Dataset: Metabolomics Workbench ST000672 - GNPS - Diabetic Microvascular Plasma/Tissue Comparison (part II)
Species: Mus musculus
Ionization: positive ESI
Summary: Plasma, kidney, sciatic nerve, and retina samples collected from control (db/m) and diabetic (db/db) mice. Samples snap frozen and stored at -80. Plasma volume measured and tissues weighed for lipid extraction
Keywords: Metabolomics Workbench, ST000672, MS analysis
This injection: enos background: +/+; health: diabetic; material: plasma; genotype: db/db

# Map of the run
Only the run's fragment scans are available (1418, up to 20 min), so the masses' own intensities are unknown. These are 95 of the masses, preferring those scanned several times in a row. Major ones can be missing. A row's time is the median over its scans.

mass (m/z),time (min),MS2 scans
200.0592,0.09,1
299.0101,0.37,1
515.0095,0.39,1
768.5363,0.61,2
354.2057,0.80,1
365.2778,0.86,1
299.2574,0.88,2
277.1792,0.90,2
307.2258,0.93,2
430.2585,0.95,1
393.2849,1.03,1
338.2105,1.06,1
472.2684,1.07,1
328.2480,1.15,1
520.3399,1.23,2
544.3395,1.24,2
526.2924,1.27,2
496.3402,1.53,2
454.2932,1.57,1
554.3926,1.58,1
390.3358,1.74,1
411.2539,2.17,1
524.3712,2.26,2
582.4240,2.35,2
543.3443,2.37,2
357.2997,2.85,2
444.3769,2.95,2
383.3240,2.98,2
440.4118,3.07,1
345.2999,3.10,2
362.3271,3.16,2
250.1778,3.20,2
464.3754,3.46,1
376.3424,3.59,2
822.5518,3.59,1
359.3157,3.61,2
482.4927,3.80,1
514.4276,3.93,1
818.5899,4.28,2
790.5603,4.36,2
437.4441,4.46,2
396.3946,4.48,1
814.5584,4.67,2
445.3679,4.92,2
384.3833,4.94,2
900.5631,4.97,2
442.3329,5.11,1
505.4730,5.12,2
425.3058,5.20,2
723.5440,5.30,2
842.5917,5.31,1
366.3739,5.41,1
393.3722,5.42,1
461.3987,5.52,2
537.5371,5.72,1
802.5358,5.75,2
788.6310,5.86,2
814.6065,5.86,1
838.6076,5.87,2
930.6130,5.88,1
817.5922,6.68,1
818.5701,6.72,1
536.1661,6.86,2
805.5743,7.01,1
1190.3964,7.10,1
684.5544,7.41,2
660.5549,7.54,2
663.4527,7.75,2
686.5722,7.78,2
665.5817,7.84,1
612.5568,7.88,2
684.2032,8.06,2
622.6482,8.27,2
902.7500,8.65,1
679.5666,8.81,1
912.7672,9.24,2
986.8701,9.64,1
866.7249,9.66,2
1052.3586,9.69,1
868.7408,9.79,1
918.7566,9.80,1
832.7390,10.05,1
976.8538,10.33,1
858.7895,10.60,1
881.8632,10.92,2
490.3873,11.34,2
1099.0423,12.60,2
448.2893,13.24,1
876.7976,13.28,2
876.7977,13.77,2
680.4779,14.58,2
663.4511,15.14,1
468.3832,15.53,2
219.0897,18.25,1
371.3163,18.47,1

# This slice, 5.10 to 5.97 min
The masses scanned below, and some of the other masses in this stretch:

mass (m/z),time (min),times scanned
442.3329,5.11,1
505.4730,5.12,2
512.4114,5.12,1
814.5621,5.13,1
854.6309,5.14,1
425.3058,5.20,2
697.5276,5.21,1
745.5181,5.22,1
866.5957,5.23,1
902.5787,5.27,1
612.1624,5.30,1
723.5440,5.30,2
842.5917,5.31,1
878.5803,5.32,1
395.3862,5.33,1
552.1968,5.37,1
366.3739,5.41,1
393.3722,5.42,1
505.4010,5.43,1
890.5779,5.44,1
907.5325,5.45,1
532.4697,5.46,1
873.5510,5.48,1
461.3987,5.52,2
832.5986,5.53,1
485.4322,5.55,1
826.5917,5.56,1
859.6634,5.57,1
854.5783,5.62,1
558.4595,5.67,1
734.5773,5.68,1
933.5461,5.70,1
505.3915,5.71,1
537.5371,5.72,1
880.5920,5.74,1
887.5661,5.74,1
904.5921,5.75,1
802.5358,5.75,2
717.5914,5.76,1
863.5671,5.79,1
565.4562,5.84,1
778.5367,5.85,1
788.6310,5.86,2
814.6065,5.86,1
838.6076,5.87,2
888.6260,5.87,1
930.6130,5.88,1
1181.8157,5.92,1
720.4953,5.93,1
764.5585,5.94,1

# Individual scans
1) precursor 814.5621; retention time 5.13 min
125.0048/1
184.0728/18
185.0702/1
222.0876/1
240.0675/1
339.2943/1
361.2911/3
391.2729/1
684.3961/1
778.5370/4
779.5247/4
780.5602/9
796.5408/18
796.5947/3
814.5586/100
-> Tentative composition C44H81NO10P+. Likely class: Glycerophospholipids.
Peak assignments: 184.0728 C5H15NO4P+; 361.2911 C27H37+; 778.5370 C44H77NO8P+ (2 H2O lost); 779.5247 C44H76O9P+ (H2O + NH3 lost); 814.5586 C44H81NO10P+ (precursor)

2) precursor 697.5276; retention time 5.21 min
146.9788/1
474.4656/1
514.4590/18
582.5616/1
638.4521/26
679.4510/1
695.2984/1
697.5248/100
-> Lipid SM 32:1;O2 (C37H75N2O6P, [M+Na]+); chains and positions are not fixed.
Peak assignments: 514.4590 C32H61NNaO2+; 638.4521 C34H66NNaO6P+ (C3H9N lost); 697.5248 C37H75N2NaO6P+ (precursor)

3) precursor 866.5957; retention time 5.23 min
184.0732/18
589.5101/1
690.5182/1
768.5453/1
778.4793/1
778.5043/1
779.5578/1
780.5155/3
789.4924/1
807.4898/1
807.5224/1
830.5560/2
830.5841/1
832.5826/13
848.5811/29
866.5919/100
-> Likely the lipid PC 40:6;O2 (C48H84NO10P, [M+H]+).
Peak assignments: 184.0732 C5H15NO4P+; 780.5155 C43H75NO9P+ (C5H10O lost); 848.5811 C48H83NO9P+ (H2O lost); 866.5919 C48H85NO10P+ (precursor)

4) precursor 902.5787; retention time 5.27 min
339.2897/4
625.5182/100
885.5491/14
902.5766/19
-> Lipid: PI 38:5 (C47H81O13P, [M+NH4]+). Only the total of carbons and double bonds is known.
Peak assignments: 339.2897 C21H39O3+; 885.5491 C47H82O13P+ (NH3 lost); 902.5766 C47H85NO13P+ (precursor)

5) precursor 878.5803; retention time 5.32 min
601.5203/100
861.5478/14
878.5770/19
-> C45H85NO13P+; most likely C45H81O13P as [M+NH4]+. No structure assigned.
Peak assignments: 601.5203 C39H69O4+; 861.5478 C45H82O13P+ (NH3 lost); 878.5770 C45H85NO13P+ (precursor)

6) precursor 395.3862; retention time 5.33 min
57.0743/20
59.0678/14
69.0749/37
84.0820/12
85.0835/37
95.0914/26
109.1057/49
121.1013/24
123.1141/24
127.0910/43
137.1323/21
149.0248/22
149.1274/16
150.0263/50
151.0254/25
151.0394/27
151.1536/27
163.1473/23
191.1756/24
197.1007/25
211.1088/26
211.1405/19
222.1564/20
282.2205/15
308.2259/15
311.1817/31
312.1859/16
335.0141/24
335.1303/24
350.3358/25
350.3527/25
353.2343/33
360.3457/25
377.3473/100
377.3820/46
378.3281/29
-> By mass alone: 137.1323 C10H17+, 121.1013 C9H13+.

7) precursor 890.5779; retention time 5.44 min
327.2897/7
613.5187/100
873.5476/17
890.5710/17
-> C46H85NO13P+; most likely C46H81O13P as [M+NH4]+. No structure assigned.
Peak assignments: 327.2897 C20H39O3+; 613.5187 C40H69O4+; 873.5476 C46H82O13P+ (NH3 lost); 890.5710 C46H85NO13P+ (precursor)

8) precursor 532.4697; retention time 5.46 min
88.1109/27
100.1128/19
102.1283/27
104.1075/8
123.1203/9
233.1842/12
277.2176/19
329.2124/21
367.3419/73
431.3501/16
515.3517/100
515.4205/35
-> By mass alone: 104.1075 C5H14NO+, 102.1283 C6H16N+, 100.1128 C6H14N+.

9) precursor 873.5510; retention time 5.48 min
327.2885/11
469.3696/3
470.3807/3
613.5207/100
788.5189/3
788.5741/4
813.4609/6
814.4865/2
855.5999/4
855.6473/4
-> Elutes with scan 7, and together they fit one molecule, C46H81O13P, as [M+NH4]+ there and [M+H]+ here. The ion is then C46H82O13P+.
Peak assignments: 327.2885 C20H39O3+; 613.5207 C40H69O4+

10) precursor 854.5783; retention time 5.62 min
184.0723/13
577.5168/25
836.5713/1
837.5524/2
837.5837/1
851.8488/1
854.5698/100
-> phosphatidylinositol; PI 34:1; C43H81O13P; [M+NH4]+.
Peak assignments: 837.5524 C43H82O13P+ (NH3 lost); 854.5698 C43H85NO13P+ (precursor)

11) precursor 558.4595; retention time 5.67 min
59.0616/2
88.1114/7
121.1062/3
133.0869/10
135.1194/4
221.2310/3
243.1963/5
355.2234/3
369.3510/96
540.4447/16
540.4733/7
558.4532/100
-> By mass alone: 133.0869 C6H13O3+, 88.1114 C5H14N+.

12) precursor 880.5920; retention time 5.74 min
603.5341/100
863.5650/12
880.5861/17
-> C45H87NO13P+; most likely C45H83O13P as [M+NH4]+. No structure assigned. Likely class: Glycerophospholipids.
Peak assignments: 603.5341 C39H71O4+; 863.5650 C45H84O13P+ (NH3 lost); 880.5861 C45H87NO13P+ (precursor)

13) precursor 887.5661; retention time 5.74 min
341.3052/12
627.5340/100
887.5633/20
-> C47H84O13P+; most likely C47H83O13P as [M+H]+. No structure assigned. Likely class: Glycerophospholipids.
Peak assignments: 341.3052 C21H41O3+; 627.5340 C41H71O4+; 887.5633 C47H84O13P+ (precursor)

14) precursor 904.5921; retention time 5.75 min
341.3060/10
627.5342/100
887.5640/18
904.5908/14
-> Elutes with scan 13, and the two masses fit one molecule, C47H83O13P, as [M+H]+ there and [M+NH4]+ here. phosphatidylinositol; PI 38:4; C47H83O13P; [M+NH4]+.
Peak assignments: 341.3060 C21H41O3+; 627.5342 C41H71O4+; 887.5640 C47H84O13P+ (NH3 lost); 904.5908 C47H87NO13P+ (precursor)

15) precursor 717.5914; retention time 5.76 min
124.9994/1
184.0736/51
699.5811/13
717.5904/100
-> sphingomyelin; SM 35:1;O2; C40H81N2O6P; [M+H]+. Sum composition; the individual chains are not resolved.
Peak assignments: 184.0736 C5H15NO4P+; 699.5811 C40H80N2O5P+ (H2O lost); 717.5904 C40H82N2O6P+ (precursor)

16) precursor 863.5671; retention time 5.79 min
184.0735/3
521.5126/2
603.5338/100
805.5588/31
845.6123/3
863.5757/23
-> Appears at about the same time as scan 12, and the two masses fit one molecule, C45H83O13P, as [M+NH4]+ there and [M+H]+ here. Likely the lipid PI 36:2 (C45H83O13P, [M+H]+). This scan alone may not settle the call.
Peak assignments: 603.5338 C39H71O4+; 805.5588 C43H82O11P+ (C2H2O2 lost); 863.5757 C45H84O13P+ (precursor)

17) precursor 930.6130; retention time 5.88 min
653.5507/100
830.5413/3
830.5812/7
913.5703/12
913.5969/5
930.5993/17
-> C49H89NO13P+; most likely C49H85O13P as [M+NH4]+. No structure assigned. Likely class: Glycerophospholipids.

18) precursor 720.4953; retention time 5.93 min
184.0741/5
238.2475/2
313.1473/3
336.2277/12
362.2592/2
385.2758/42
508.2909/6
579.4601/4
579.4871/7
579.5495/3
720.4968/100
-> Ion formula C41H71NO7P+; adduct and structure open. Likely class: Glycerophospholipids.
Peak assignments: 184.0741 C5H15NO4P+; 385.2758 C25H37O3+; 720.4968 C41H71NO7P+ (precursor)

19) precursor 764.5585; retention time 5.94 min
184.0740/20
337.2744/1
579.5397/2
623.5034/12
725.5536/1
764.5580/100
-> Level 3: PC O-36:6 | C44H78NO7P | [M+H]+. Sum composition; the individual chains are not resolved.
Peak assignments: 184.0740 C5H15NO4P+; 725.5536 C42H78O7P+ (C2HN lost); 764.5580 C44H79NO7P+ (precursor)

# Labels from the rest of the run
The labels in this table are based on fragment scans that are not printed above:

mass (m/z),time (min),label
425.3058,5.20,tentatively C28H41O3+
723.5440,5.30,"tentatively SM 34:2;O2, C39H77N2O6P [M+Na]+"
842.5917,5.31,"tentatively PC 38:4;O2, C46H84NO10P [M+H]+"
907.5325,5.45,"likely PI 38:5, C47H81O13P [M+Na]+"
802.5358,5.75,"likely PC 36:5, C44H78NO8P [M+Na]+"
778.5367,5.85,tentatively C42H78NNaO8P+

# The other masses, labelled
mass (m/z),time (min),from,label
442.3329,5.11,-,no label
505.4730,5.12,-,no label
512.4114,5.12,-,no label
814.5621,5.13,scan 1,tentatively C44H81NO10P+
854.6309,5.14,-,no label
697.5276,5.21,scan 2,"SM 32:1;O2, C37H75N2O6P [M+Na]+"
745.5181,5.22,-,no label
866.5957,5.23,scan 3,"likely PC 40:6;O2, C48H84NO10P [M+H]+"
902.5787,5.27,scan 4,"PI 38:5, C47H81O13P [M+NH4]+"
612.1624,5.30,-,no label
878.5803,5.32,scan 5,probably C45H81O13P [M+NH4]+
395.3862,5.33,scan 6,no label
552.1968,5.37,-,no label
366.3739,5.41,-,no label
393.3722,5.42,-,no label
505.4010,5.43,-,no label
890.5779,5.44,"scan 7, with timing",probably [M+NH4]+ of the molecule that gives 873.5510 (C46H81O13P)
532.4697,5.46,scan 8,no label
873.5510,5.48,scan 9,probably C46H81O13P [M+H]+
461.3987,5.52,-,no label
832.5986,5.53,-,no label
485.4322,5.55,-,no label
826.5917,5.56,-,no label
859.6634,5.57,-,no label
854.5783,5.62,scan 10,"PI 34:1, C43H81O13P [M+NH4]+"
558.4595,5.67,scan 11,no label
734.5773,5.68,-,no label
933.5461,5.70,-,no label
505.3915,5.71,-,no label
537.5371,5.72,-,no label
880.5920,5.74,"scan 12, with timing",probably [M+NH4]+ of the molecule that gives 863.5671 (likely PI 36:2)
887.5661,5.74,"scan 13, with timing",probably [M+H]+ of the molecule that gives 904.5921 (PI 38:4)
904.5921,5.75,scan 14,"PI 38:4, C47H83O13P [M+NH4]+"
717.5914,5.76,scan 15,"SM 35:1;O2, C40H81N2O6P [M+H]+"
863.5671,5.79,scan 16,"likely PI 36:2, C45H83O13P [M+H]+"
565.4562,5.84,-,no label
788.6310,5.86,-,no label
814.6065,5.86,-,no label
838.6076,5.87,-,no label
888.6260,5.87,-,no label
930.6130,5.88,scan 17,probably C49H85O13P [M+NH4]+
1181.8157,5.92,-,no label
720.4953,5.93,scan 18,C41H71NO7P+
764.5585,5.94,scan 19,"PC O-36:6, C44H78NO7P [M+H]+"

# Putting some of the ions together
- At 5.48 min, 2 masses probably come from one molecule, C46H81O13P: 873.5510 [M+H]+ and 890.5779 [M+NH4]+.
- At 5.75 min, 2 masses probably come from one molecule, PI 38:4 (C47H83O13P): 904.5921 [M+NH4]+ and 887.5661 [M+H]+.
- At 5.79 min, 2 masses probably come from one molecule, likely PI 36:2 (C45H83O13P): 863.5671 [M+H]+ and 880.5920 [M+NH4]+.